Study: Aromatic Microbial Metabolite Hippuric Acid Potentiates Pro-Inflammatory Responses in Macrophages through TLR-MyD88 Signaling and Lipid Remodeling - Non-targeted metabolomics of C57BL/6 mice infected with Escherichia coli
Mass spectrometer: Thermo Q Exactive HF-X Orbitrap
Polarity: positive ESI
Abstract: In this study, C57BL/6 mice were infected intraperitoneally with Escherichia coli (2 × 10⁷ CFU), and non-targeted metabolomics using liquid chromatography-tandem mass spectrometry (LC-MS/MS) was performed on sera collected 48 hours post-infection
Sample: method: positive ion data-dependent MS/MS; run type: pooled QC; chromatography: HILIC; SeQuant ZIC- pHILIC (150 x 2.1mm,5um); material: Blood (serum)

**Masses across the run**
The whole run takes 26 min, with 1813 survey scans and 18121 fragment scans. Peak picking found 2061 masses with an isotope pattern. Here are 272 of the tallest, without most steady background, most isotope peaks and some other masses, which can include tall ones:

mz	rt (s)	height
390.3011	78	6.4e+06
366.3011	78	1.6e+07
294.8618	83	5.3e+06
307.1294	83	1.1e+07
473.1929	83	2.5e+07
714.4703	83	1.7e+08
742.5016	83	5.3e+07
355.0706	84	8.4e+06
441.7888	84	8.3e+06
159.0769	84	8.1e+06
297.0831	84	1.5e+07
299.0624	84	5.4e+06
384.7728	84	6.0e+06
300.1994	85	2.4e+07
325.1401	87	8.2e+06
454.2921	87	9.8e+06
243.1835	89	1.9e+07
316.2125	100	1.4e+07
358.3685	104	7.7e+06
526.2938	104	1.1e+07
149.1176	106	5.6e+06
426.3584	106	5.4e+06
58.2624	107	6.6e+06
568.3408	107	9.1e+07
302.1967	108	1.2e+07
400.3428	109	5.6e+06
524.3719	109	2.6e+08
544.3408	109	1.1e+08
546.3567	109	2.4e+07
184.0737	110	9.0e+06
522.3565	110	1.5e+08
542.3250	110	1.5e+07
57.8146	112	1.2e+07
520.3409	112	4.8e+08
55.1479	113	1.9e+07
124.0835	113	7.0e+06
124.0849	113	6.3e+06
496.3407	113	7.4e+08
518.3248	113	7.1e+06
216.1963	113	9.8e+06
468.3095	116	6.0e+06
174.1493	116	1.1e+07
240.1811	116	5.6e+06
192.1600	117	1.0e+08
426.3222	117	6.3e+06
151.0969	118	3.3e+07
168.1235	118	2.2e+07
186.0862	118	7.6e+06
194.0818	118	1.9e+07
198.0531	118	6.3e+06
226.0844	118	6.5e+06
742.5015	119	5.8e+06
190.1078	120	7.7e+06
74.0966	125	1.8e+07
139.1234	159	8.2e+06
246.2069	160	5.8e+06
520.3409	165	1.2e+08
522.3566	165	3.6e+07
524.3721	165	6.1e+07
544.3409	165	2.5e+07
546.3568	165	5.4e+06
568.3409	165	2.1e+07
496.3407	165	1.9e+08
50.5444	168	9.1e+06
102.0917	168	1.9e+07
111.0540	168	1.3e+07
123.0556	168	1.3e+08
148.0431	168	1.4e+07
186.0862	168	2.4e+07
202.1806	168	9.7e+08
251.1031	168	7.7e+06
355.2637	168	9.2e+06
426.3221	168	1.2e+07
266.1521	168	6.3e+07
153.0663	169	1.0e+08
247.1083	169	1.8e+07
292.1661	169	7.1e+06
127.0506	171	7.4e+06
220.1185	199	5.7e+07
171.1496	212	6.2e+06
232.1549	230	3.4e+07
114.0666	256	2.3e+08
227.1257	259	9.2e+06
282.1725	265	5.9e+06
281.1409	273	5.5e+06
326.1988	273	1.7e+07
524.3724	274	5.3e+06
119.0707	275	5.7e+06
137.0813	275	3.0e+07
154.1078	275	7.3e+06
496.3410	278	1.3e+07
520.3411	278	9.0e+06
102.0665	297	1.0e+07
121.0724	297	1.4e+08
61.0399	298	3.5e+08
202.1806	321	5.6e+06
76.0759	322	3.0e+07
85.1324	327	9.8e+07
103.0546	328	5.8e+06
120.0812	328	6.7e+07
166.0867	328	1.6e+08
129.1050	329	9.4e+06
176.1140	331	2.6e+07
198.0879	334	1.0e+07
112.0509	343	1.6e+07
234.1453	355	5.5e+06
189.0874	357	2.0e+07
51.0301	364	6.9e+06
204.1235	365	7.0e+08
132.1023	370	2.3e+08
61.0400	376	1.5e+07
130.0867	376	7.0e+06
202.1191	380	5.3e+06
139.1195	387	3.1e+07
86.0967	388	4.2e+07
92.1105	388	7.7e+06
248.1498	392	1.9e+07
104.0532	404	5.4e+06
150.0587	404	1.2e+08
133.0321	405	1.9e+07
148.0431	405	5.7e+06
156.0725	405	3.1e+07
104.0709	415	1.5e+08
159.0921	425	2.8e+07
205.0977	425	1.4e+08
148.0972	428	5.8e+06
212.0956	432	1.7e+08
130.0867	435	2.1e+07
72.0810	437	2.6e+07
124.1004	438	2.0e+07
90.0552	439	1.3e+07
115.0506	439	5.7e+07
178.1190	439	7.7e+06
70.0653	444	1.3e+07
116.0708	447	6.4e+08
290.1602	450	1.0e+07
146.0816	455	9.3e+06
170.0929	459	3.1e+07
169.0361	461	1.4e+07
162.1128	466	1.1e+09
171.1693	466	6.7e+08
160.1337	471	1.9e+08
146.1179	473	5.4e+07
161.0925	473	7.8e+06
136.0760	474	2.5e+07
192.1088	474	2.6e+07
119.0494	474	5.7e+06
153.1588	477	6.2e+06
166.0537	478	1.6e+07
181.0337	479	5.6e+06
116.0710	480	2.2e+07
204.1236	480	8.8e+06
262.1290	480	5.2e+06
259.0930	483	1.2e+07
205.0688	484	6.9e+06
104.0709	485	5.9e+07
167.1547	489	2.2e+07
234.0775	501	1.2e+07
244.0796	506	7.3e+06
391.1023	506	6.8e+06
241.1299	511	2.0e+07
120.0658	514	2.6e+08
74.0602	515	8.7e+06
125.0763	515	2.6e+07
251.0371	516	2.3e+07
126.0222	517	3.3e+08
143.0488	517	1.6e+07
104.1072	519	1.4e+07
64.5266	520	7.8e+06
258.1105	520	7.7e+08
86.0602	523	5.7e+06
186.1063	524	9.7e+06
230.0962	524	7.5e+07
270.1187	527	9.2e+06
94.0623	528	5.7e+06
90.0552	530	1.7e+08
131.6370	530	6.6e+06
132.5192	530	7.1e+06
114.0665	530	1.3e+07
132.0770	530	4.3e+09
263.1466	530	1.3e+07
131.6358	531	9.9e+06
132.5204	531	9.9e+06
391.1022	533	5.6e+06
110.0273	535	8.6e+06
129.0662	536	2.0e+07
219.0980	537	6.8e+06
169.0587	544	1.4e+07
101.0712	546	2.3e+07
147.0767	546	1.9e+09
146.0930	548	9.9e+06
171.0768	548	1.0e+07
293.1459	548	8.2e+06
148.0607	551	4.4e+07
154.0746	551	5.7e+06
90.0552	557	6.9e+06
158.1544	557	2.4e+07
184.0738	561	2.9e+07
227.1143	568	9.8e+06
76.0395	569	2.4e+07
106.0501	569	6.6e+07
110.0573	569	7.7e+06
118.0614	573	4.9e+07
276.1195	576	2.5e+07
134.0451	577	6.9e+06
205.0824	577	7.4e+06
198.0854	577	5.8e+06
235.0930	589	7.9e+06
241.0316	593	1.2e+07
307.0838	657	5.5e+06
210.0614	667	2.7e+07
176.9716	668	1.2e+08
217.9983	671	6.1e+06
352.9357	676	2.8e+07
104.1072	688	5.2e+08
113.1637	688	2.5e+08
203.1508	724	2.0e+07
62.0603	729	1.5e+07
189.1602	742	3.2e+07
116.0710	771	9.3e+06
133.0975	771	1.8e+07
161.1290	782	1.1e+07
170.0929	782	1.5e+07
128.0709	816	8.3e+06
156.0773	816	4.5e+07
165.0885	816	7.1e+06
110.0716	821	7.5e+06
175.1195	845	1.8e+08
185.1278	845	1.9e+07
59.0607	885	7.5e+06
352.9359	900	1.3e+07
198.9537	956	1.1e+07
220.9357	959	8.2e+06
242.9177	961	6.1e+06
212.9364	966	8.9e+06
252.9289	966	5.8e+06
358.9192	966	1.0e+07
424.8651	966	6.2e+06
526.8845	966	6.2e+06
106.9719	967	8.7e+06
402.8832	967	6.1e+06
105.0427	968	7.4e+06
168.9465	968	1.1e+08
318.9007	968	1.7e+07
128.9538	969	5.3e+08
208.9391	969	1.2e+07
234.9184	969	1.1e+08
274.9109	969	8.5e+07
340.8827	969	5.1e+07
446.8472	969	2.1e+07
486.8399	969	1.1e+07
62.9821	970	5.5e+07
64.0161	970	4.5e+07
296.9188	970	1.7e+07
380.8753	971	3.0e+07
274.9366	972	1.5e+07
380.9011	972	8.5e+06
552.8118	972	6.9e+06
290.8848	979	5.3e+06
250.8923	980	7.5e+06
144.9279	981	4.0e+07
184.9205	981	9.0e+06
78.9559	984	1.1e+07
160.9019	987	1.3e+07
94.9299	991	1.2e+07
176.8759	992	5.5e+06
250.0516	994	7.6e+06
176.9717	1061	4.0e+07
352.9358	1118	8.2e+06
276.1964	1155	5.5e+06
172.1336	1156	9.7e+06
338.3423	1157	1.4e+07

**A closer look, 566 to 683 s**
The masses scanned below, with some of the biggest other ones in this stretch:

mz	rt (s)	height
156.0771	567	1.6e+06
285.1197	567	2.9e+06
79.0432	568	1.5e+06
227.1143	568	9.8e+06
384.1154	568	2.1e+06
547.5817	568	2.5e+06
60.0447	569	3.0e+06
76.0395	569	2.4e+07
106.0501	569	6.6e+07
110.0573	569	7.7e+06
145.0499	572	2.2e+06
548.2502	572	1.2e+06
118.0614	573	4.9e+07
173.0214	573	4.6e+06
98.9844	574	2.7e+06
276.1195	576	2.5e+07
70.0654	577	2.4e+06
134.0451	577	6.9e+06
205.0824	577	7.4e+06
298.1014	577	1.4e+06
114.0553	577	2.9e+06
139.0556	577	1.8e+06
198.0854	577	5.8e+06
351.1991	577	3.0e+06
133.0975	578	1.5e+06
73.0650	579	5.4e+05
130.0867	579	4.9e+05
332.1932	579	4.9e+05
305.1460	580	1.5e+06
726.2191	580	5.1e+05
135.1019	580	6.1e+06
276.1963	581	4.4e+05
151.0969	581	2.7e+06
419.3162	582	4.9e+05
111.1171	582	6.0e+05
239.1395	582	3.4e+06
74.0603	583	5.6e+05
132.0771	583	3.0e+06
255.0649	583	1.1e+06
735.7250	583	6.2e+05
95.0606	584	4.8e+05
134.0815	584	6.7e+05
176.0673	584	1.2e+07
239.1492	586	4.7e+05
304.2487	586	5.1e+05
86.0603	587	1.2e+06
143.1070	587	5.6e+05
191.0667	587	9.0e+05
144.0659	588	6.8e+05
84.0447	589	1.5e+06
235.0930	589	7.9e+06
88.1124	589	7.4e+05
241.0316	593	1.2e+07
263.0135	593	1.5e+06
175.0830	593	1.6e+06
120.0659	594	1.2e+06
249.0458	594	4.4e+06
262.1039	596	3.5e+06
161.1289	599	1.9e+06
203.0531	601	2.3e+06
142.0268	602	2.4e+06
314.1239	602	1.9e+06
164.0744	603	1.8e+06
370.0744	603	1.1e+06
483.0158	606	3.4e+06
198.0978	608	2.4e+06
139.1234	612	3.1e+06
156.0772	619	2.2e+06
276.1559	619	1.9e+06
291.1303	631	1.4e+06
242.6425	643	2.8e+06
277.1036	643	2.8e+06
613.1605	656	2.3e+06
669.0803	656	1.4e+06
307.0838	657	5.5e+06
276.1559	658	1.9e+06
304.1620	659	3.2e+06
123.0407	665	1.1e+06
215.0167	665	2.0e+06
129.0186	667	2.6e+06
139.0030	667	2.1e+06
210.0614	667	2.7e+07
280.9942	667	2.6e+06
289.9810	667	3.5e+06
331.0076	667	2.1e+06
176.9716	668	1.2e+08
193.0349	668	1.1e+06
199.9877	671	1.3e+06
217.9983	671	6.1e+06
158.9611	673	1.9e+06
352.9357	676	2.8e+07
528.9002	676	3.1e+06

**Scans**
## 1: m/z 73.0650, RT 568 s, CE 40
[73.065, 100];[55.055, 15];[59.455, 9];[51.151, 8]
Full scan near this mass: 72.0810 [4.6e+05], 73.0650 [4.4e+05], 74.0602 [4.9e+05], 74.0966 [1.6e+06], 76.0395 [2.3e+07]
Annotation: The ion is C4H9O+. Another ion of the same compound would help confirm this.

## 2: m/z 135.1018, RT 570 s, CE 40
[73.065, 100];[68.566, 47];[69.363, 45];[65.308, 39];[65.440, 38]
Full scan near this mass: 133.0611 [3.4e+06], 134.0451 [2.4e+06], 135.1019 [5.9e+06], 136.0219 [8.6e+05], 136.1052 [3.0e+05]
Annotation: The ion is C6H15O3+. A better scan would help confirm this. Much of the strong signal is not assigned to this ion.

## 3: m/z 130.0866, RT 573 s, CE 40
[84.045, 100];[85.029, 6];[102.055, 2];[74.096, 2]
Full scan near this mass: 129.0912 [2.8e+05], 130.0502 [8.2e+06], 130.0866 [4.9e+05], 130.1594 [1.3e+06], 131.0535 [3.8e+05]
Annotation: C6H12NO2+; most likely C6H11NO2 as [M+H]+. No structure assigned. Estimated probability 0.90. Likely class: Carboxylic acids and derivatives. The spectrum may be mixed.
Assigned peaks: 85.029: C4H5O2+ (C2H7N lost); 84.045: C4H6NO+ (C2H6O lost)
Ranked candidates for C6H11NO2 [M+H]+: 38% Pipecolic acid, O=C(O)C1CCCCN1; 62% other

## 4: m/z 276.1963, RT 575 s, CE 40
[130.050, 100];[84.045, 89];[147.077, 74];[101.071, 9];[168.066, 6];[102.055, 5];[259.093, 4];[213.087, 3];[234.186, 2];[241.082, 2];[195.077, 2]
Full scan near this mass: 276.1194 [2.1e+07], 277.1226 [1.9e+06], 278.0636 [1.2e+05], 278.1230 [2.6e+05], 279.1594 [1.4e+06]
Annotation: The ion is C17H26NO2+. A better scan would help confirm this. Much of the strong signal is not assigned to this ion. The spectrum may be mixed.

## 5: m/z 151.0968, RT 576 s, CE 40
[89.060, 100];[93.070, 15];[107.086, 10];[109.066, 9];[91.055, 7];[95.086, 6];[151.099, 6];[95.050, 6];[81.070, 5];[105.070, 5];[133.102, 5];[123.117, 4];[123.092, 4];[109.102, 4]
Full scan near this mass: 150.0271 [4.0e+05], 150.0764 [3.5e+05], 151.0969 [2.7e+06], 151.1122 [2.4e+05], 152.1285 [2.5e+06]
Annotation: C6H15O4+; most likely C6H14O4 as [M+H]+. No structure assigned. Estimated probability 0.99.
Assigned peaks: 89.060: C4H9O2+ (C2H6O2 lost)
Ranked candidates for C6H14O4 [M+H]+: 52% Triethylene glycol, OCCOCCOCCO; 48% other

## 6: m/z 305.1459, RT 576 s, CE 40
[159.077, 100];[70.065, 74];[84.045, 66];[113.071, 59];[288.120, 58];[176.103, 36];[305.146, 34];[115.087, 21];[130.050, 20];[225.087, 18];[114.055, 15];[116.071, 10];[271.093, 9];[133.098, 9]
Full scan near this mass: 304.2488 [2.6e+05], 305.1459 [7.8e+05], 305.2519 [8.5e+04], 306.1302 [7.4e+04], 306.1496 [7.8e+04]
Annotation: Likely gamma-glutamylcitrulline, NC(=O)NCCCC(NC(=O)CCC(N)C(=O)O)C(=O)O (C11H20N4O6, [M+H]+). Estimated probability 0.77.
Assigned peaks: 305.146: C11H21N4O6+ precursor; 288.120: C11H18N3O6+ (NH3 lost); 225.087: C10H13N2O4+; 176.103: C6H14N3O3+ (piece *NC(CCCNC(N)=O)C(=O)O); 159.077: C6H11N2O3+ (piece *C(CCCNC(N)=O)C(=O)O); 133.098: C5H13N2O2+ (C6H8N2O4 lost); 130.050: C5H8NO3+ (piece *C(=O)CCC(N)C(=O)O); 116.071: C5H10NO2+ (C6H11N3O4 lost); 115.087: C5H11N2O+ (C6H10N2O5 lost); 114.055: C5H8NO2+ (C6H13N3O4 lost); 113.071: C5H9N2O+ (C6H12N2O5 lost); 84.045: C4H6NO+; 70.065: C4H8N+
Ranked candidates for C11H20N4O6 [M+H]+: 77% gamma-glutamylcitrulline, NC(=O)NCCCC(NC(=O)CCC(N)C(=O)O)C(=O)O; 23% other

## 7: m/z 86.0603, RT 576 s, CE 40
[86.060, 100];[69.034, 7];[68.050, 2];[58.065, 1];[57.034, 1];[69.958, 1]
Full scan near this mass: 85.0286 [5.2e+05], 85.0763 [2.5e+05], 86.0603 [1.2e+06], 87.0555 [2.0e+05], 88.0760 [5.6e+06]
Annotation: The ion is C4H8NO+. May be an in-source fragment. Estimated probability 1.00.
Assigned peaks: 86.060: C4H8NO+ precursor; 69.034: C4H5O+ (NH3 lost); 68.050: C4H6N+ (H2O lost); 58.065: C3H8N+ (CO lost); 57.034: C3H5O+ (CH3N lost)

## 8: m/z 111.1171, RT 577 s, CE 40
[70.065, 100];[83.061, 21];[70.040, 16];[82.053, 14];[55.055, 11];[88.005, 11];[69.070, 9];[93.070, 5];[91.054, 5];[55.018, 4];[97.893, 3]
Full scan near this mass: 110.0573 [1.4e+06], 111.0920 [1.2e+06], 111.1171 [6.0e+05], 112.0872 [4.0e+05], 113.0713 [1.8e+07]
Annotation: By mass alone: 69.070 C5H9+, 55.055 C4H7+. The spectrum may be mixed.

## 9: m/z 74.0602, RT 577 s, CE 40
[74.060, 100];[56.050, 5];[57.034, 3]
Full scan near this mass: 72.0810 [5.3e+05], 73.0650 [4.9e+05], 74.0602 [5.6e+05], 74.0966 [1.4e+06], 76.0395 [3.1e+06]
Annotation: C3H8NO+; most likely C3H7NO as [M+H]+. No structure assigned. Estimated probability 0.89. The spectrum may be mixed.
Assigned peaks: 74.060: C3H8NO+ precursor; 57.034: C3H5O+ (NH3 lost); 56.050: C3H6N+ (H2O lost)
Ranked candidates for C3H7NO [M+H]+: 22% Aminoacetone, CC(=O)CN; 9% Propanamide, CCC(N)=O; 3% 2-aminoprop-2-en-1-ol, C=C(N)CO; 66% other

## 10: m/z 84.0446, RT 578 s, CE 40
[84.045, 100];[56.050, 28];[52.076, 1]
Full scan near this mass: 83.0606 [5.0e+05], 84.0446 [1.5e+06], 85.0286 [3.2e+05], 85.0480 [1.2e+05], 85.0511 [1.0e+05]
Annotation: C4H6NO+; most likely C4H5NO as [M+H]+. No structure assigned. A better scan would help confirm this. Estimated probability 0.77.
Assigned peaks: 84.045: C4H6NO+ precursor; 56.050: C3H6N+ (CO lost)
Ranked candidates for C4H5NO [M+H]+: 5% 3-methylideneazetidin-2-one, C=C1CNC1=O; 3% allyl isocyanate, C=CCN=C=O; 3% 3-ethenylaziridin-2-one, C=CC1NC1=O; 89% other

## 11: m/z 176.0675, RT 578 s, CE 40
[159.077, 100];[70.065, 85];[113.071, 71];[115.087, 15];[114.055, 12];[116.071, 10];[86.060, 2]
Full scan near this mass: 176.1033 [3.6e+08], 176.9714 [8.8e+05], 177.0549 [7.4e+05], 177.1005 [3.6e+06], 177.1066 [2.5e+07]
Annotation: By mass alone: 114.055 C5H8NO2+, 113.071 C5H9N2O+, 70.065 C4H8N+. Possible markers: 70.065 (proline immonium). The spectrum may be mixed.

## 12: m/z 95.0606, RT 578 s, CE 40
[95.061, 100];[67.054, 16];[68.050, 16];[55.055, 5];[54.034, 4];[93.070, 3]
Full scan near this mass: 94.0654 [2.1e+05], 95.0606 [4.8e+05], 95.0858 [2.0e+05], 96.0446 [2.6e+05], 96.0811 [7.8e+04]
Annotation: C5H7N2+; most likely C5H6N2 as [M+H]+. No structure assigned. Estimated probability 0.92.
Assigned peaks: 95.061: C5H7N2+ precursor; 68.050: C4H6N+ (HCN lost); 55.055: C4H7+ (CN2 lost); 54.034: C3H4N+ (C2H3N lost)
Ranked candidates for C5H6N2 [M+H]+: 25% 2-methylpyrazine, Cc1cnccn1; 3% 2-methyl-2,3-diazabicyclo[3.1.0]hexa-1(5),3-diene, Cn1ncc2c1C2; 72% other

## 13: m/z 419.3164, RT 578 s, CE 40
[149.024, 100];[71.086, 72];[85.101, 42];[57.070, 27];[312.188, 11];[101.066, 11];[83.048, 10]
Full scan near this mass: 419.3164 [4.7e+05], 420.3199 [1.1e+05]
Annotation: C26H43O4+; most likely C26H42O4 as [M+H]+. No structure assigned. Estimated probability 0.97. Likely class: Benzene and substituted derivatives.
Assigned peaks: 149.024: C8H5O3+; 85.101: C6H13+; 71.086: C5H11+; 57.070: C4H9+

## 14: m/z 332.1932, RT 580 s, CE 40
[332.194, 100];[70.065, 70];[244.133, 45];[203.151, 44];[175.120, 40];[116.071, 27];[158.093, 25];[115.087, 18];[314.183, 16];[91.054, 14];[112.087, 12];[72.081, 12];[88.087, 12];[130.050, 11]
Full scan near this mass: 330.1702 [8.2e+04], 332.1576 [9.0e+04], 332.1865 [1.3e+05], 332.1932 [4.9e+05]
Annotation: Candidate ion formulas, none certain: C13H26N5O5+, score 0.82. If right, neutral C13H25N5O5, [M+H]+. If C13H26N5O5+: assigned product ions: 314.183 C13H24N5O4+, 203.151 C8H19N4O2+, 175.120 C6H15N4O2+, 158.093 C6H12N3O2+, 130.050 C5H8NO3+, 116.071 C5H10NO2+, 115.087 C5H11N2O+, 112.087 C5H10N3+, 91.054 C7H7+, 88.087 C3H10N3+, 72.081 C4H10N+, 70.065 C4H8N+. Precursor loses H2O to 314.183, C5H7NO3 to 203.151.

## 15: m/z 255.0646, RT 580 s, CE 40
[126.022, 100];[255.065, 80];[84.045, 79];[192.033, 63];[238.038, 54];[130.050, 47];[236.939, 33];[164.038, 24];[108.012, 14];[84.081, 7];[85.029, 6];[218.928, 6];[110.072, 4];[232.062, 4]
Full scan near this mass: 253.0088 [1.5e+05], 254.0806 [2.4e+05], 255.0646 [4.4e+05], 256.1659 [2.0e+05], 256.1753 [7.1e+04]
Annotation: Likely Glutaurine, NC(CCC(=O)NCCS(=O)(=O)O)C(=O)O (C7H14N2O6S, [M+H]+). Estimated probability 0.81. Likely class: Carboxylic acids and derivatives.
Assigned peaks: 255.065: C7H15N2O6S+ precursor; 238.038: C7H12NO6S+ (NH3 lost); 192.033: C6H10NO4S+ (CH5NO2 lost); 164.038: C5H10NO3S+ (C2H5NO3 lost); 130.050: C5H8NO3+ (piece *C(=O)CCC(N)C(=O)O); 126.022: C2H8NO3S+ (C5H7NO3 lost); 108.012: C2H6NO2S+ (C5H9NO4 lost); 85.029: C4H5O2+ (C3H10N2O4S lost); 84.081: C5H10N+ (C2H5NO6S lost); 84.045: C4H6NO+ (C3H9NO5S lost)
Ranked candidates for C7H14N2O6S [M+H]+: 81% Glutaurine, NC(CCC(=O)NCCS(=O)(=O)O)C(=O)O; 19% other

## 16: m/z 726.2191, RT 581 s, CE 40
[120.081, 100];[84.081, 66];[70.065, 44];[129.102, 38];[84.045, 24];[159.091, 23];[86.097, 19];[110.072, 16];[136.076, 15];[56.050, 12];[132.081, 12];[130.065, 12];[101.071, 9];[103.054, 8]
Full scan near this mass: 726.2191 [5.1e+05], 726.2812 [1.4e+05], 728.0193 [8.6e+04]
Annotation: Candidate ion formulas, none certain: C25H41N3NaO20+, score 0.09. By mass alone: 136.076 C8H10NO+, 132.081 C9H10N+, 130.065 C9H8N+, 129.102 C6H13N2O+, 120.081 C8H10N+, 110.072 C5H8N3+, 103.054 C8H7+, 101.071 C4H9N2O+, 86.097 C5H12N+, 84.081 C5H10N+, 84.045 C4H6NO+, 70.065 C4H8N+, 56.050 C3H6N+. Possible markers: 120.081 (phenylalanine immonium), 110.072 (histidine immonium), 86.097 (leucine or isoleucine immonium).

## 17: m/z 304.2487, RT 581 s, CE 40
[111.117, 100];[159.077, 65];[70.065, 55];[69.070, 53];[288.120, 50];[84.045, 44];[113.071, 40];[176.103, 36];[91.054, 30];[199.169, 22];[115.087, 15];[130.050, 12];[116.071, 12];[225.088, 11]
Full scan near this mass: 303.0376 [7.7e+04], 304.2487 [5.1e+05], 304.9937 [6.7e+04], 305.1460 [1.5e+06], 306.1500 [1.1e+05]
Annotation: Best ion formula, uncertain: C16H34NO4+. Estimated probability 0.76. Likely class: Carboxylic acids and derivatives.
Assigned peaks: 199.169: C12H23O2+ (C4H11NO2 lost); 130.050: C5H8NO3+; 116.071: C5H10NO2+ (C11H24O2 lost); 111.117: C8H15+ (C8H19NO4 lost); 91.054: C7H7+; 84.045: C4H6NO+; 70.065: C4H8N+; 69.070: C5H9+
Ranked candidates for C16H30O4 [M+NH4]+: 29% 2,2,4-Trimethyl-1,3-pentadienol diisobutyrate, CC(C)C(=O)OCC(C)(C)C(OC(=O)C(C)C)C(C)C; 71% other

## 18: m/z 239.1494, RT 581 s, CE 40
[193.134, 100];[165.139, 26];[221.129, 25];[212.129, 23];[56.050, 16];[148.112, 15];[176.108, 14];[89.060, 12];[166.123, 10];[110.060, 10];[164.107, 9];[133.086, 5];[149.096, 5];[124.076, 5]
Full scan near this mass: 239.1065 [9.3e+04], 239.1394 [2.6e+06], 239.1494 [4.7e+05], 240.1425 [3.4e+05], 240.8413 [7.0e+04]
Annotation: Best ion formula, uncertain: C10H23O6+. The call may need more than this one scan. Much of the strong signal is not assigned to this ion. The spectrum may be mixed.

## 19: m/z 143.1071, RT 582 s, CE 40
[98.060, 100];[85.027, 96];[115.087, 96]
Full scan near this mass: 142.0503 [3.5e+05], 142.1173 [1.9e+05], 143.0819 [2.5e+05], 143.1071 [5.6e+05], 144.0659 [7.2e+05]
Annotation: C8H15O2+; most likely C8H14O2 as [M+H]+. No structure assigned.

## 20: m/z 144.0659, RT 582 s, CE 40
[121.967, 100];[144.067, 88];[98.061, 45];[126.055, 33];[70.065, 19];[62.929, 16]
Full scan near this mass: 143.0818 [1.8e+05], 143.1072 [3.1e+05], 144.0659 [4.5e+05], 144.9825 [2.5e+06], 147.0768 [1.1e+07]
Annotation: Best ion formula, uncertain: C6H10NO3+.

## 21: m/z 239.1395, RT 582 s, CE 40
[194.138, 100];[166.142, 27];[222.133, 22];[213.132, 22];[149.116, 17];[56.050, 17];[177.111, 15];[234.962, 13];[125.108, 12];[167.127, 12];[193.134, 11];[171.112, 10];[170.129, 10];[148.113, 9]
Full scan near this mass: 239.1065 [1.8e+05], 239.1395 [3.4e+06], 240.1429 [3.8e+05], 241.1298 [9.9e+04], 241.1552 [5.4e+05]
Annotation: The ion is C12H19N2O3+. Another ion of the same compound would help confirm this. Much of the strong signal is not assigned to this ion.

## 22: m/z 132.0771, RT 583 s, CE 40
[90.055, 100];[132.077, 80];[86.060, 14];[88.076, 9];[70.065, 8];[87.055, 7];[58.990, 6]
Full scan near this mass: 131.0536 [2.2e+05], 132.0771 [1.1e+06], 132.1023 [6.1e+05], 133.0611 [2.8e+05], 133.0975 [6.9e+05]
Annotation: Likely Creatine, CN(CC(=O)O)C(=N)N (C4H9N3O2, [M+H]+). Estimated probability 0.86.
Assigned peaks: 132.077: C4H10N3O2+ precursor; 90.055: C3H8NO2+ (CH2N2 lost); 87.055: C3H7N2O+ (CH3NO lost)
Ranked candidates for C4H9N3O2 [M+H]+: 86% Creatine, CN(CC(=O)O)C(=N)N; 14% other

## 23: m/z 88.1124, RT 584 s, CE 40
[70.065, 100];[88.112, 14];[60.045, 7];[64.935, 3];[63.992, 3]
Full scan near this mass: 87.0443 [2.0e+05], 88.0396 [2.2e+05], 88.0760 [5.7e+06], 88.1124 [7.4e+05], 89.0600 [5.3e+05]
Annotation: The ion is C5H14N+. The spectrum may be mixed.

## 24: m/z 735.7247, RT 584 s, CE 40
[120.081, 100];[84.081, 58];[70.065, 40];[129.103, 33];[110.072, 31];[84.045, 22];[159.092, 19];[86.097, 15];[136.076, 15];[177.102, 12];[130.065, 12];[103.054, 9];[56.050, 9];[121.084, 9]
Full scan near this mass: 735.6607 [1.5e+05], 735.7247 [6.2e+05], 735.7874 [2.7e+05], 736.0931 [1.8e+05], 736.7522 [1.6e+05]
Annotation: By mass alone: 159.092 C10H11N2+, 136.076 C8H10NO+, 130.065 C9H8N+, 129.103 C6H13N2O+, 120.081 C8H10N+, 110.072 C5H8N3+, 103.054 C8H7+, 86.097 C5H12N+, 84.081 C5H10N+, 84.045 C4H6NO+, 70.065 C4H8N+, 56.050 C3H6N+. Possible markers: 159.092 (tryptophan immonium), 120.081 (phenylalanine immonium), 110.072 (histidine immonium). The spectrum may be mixed.

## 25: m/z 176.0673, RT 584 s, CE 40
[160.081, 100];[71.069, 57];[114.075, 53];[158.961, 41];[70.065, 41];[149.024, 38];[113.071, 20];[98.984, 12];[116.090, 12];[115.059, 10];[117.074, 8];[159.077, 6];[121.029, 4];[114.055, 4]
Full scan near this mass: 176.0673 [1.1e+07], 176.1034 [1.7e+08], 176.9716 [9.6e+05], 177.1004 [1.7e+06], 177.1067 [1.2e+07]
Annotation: Best ion formula, uncertain: C5H10N3O4+. The call may need more than this one scan. Much of the strong signal is not assigned to this ion. The spectrum may be mixed.

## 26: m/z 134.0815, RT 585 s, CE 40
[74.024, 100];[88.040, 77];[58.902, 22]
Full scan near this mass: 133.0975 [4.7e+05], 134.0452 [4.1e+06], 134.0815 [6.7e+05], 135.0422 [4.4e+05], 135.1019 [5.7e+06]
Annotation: C5H12NO3+; most likely C5H11NO3 as [M+H]+. No structure assigned. Estimated probability 0.90.
Assigned peaks: 88.040: C3H6NO2+ (C2H6O lost); 74.024: C2H4NO2+ (C3H8O lost)

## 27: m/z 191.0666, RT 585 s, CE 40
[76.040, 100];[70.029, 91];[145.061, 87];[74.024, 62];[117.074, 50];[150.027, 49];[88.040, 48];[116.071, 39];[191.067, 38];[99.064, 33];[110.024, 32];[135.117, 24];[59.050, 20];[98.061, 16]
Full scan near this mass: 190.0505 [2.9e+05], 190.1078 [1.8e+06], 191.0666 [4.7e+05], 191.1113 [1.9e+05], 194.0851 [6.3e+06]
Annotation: C6H11N2O5+; most likely C6H10N2O5 as [M+H]+. No structure assigned. Estimated probability 1.00.
Assigned peaks: 191.067: C6H11N2O5+ precursor; 145.061: C5H9N2O3+ (CH2O2 lost); 116.071: C5H10NO2+ (CHNO3 lost); 110.024: C5H4NO2+; 98.061: C5H8NO+ (CH3NO4 lost); 88.040: C3H6NO2+ (C3H5NO3 lost); 76.040: C2H6NO2+ (C4H5NO3 lost); 74.024: C2H4NO2+ (C4H7NO3 lost); 70.029: C3H4NO+ (C3H7NO4 lost); 59.050: C3H7O+ (C3H4N2O4 lost)
Ranked candidates for C6H10N2O5 [M+H]+: 10% H-ASP(GLY-OH)-OH, NC(CC(=O)NCC(=O)O)C(=O)O; 6% NC(CC(=O)O)C(=O)NCC(=O)O; 84% other

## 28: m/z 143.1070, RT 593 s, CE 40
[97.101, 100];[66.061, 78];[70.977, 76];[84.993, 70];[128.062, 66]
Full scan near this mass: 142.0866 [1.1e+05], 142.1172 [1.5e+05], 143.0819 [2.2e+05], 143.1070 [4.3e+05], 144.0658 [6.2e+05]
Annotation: C8H15O2+; most likely C8H14O2 as [M+H]+. No structure assigned.

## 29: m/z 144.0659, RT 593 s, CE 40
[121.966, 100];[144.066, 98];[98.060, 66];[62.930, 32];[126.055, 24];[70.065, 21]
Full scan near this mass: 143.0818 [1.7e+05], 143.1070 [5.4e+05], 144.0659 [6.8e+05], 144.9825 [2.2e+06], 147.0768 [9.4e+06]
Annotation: Best ion formula, uncertain: C6H10NO3+.

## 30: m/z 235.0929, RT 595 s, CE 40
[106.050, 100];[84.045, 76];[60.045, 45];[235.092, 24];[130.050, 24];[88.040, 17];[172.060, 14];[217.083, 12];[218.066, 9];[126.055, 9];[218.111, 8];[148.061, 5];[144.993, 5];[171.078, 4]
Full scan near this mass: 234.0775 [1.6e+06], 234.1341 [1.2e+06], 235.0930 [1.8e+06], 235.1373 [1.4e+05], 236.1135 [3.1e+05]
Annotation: Tentatively H-glu-ser-oh, NC(CCC(=O)O)C(=O)NC(CO)C(=O)O or a related isomer (C8H14N2O6, [M+H]+). Estimated probability 0.68. Likely class: Carboxylic acids and derivatives.
Assigned peaks: 235.092: C8H15N2O6+ precursor; 218.066: C8H12NO6+ (NH3 lost); 217.083: C8H13N2O5+ (H2O lost); 172.060: C7H10NO4+ (CH5NO2 lost); 171.078: C7H11N2O3+ (CH2O2 + H2O lost); 148.061: C5H10NO4+ (C3H5NO2 lost); 130.050: C5H8NO3+ (C3H7NO3 lost); 126.055: C6H8NO2+ (C2H7NO4 lost); 106.050: C3H8NO3+ (C5H7NO3 lost); 88.040: C3H6NO2+ (C5H9NO4 lost); 84.045: C4H6NO+ (C4H9NO5 lost); 60.045: C2H6NO+ (C6H9NO5 lost)

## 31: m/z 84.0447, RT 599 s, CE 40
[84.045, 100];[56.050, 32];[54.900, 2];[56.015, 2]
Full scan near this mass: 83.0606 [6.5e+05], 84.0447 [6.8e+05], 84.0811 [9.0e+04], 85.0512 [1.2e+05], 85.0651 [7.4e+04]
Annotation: C4H6NO+; most likely C4H5NO as [M+H]+. No structure assigned. Estimated probability 0.71.
Assigned peaks: 84.045: C4H6NO+ precursor; 56.050: C3H6N+ (CO lost)
Ranked candidates for C4H5NO [M+H]+: 6% allyl isocyanate, C=CCN=C=O; 4% 3-methylideneazetidin-2-one, C=C1CNC1=O; 3% 3-ethenylaziridin-2-one, C=CC1NC1=O; 87% other

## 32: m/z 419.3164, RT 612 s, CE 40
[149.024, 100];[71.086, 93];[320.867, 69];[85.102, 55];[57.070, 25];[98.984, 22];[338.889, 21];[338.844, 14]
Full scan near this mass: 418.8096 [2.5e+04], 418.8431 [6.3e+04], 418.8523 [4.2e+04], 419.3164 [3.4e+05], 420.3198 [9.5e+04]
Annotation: C26H43O4+; most likely C26H42O4 as [M+H]+. No structure assigned. Estimated probability 0.94. Likely class: Benzene and substituted derivatives.
Assigned peaks: 149.024: C8H5O3+; 85.102: C6H13+; 71.086: C5H11+; 57.070: C4H9+

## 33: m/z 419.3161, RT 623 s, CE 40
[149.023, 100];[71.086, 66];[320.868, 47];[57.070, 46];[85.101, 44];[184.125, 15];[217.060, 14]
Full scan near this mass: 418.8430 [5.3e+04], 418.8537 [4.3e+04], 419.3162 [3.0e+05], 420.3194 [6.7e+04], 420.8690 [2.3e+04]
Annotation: C26H43O4+; most likely C26H42O4 as [M+H]+. No structure assigned. Estimated probability 0.95. Likely class: Benzene and substituted derivatives.
Assigned peaks: 184.125: C14H16+•; 149.023: C8H5O3+; 85.101: C6H13+; 71.086: C5H11+; 57.070: C4H9+

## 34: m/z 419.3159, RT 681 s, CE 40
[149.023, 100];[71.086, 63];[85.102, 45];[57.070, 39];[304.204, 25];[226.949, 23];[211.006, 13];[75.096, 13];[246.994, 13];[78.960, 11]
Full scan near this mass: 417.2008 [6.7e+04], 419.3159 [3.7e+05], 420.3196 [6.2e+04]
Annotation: C26H43O4+; most likely C26H42O4 as [M+H]+. No structure assigned. Estimated probability 0.95. Likely class: Benzene and substituted derivatives.
Assigned peaks: 304.204: C19H28O3+•; 149.023: C8H5O3+; 85.102: C6H13+; 71.086: C5H11+; 57.070: C4H9+

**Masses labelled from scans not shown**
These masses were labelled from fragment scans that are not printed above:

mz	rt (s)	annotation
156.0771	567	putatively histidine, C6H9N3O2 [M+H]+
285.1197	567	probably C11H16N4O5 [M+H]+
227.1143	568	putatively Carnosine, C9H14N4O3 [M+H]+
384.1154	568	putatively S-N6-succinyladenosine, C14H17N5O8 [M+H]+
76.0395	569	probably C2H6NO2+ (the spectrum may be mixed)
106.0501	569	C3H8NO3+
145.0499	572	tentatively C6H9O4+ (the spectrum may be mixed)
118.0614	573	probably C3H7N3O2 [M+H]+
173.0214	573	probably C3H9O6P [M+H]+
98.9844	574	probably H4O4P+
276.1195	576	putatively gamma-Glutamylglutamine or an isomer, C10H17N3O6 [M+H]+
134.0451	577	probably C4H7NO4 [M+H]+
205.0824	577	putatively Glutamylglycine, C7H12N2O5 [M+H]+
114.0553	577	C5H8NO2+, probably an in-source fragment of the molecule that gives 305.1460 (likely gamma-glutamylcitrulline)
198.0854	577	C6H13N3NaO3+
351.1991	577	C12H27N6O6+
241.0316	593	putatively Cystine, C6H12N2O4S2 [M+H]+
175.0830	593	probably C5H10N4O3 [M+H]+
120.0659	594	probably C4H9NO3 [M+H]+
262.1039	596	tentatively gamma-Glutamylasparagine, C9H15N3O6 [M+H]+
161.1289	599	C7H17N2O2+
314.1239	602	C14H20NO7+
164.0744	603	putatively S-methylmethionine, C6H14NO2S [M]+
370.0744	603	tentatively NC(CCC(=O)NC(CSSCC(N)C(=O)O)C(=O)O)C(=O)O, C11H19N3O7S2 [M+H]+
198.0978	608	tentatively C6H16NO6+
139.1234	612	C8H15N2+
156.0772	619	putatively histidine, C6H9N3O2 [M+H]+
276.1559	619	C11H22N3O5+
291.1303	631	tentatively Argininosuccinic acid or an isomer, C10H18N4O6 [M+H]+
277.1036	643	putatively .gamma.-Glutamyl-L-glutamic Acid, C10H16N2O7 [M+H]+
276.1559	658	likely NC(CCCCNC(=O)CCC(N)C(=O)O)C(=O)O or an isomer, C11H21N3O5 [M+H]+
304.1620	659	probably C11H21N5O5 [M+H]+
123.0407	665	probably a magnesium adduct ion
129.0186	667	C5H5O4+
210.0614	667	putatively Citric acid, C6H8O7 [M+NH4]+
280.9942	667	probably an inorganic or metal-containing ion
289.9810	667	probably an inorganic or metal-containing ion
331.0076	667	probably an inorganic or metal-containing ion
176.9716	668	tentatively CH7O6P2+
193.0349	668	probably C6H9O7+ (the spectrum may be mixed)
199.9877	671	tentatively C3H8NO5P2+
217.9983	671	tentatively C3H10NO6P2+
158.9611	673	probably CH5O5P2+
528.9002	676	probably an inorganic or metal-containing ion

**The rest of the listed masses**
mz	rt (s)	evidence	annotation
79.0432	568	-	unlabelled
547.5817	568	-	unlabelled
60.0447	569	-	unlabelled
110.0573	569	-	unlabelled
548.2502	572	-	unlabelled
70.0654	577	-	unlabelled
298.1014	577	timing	probably [M+Na]+ of the molecule that gives 276.1195 (putatively gamma-Glutamylglutamine or an isomer)
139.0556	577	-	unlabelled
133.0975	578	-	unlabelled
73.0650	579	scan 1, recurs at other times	probably C4H9O+ (perhaps background, or a peak's tail)
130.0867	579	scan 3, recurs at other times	probably C6H11NO2 [M+H]+ (the spectrum may be mixed) (perhaps background, or a peak's tail)
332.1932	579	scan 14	unlabelled
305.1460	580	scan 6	likely gamma-glutamylcitrulline, C11H20N4O6 [M+H]+
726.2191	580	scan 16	unlabelled
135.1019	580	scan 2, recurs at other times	probably C6H15O3+ (the spectrum may be mixed) (perhaps background, or a peak's tail)
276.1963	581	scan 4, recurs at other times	probably C17H26NO2+ (the spectrum may be mixed) (perhaps background, or a peak's tail)
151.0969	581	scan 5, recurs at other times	probably C6H14O4 [M+H]+ (perhaps background, or a peak's tail)
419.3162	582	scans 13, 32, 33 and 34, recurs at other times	probably C26H42O4 [M+H]+ (perhaps background, or a peak's tail)
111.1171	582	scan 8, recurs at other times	unlabelled (perhaps background, or a peak's tail)
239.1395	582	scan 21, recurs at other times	probably C12H19N2O3+ (the spectrum may be mixed) (perhaps background, or a peak's tail)
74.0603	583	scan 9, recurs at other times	probably C3H7NO [M+H]+ (the spectrum may be mixed) (perhaps background, or a peak's tail)
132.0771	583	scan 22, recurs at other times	likely Creatine, C4H9N3O2 [M+H]+ (perhaps background, or a peak's tail)
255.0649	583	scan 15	likely Glutaurine, C7H14N2O6S [M+H]+
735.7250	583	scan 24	unlabelled
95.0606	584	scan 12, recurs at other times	probably C5H6N2 [M+H]+ (perhaps background, or a peak's tail)
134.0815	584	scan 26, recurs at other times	probably C5H11NO3 [M+H]+ (perhaps background, or a peak's tail)
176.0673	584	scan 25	tentatively C5H10N3O4+ (the spectrum may be mixed)
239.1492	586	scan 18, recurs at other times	tentatively C10H23O6+ (the spectrum may be mixed) (perhaps background, or a peak's tail)
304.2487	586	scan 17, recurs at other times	tentatively C16H34NO4+ (perhaps background, or a peak's tail)
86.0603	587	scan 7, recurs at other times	C4H8NO+ (perhaps background, or a peak's tail)
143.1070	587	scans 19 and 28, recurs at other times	probably C8H14O2 [M+H]+ (perhaps background, or a peak's tail)
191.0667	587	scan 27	probably C6H10N2O5 [M+H]+
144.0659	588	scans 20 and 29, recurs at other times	tentatively C6H10NO3+ (perhaps background, or a peak's tail)
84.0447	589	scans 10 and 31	probably C4H5NO [M+H]+
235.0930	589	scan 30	tentatively H-glu-ser-oh or an isomer, C8H14N2O6 [M+H]+
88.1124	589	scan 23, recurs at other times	probably C5H14N+ (the spectrum may be mixed) (perhaps background, or a peak's tail)
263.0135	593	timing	probably [M+Na]+ of the molecule that gives 241.0316 (putatively Cystine)
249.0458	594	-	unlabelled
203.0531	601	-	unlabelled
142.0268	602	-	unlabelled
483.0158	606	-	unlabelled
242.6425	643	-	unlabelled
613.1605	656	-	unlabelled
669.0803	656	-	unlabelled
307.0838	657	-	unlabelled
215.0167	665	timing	probably [M+Na]+ of the molecule that gives 210.0614 (putatively Citric acid)
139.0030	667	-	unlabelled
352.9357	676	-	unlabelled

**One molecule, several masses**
- At 576 s, 2 masses probably come from one molecule, putatively gamma-Glutamylglutamine or an isomer (C10H17N3O6): 276.1195 [M+H]+ and 298.1014 [M+Na]+.
- At 580 s, 2 masses probably come from one molecule, likely gamma-glutamylcitrulline (C11H20N4O6): 305.1460 [M+H]+ and 114.0553 fragment.
- At 593 s, 2 masses probably come from one molecule, putatively Cystine (C6H12N2O4S2): 241.0316 [M+H]+ and 263.0135 [M+Na]+.
- At 667 s, 2 masses probably come from one molecule, putatively Citric acid (C6H8O7): 210.0614 [M+NH4]+ and 215.0167 [M+Na]+.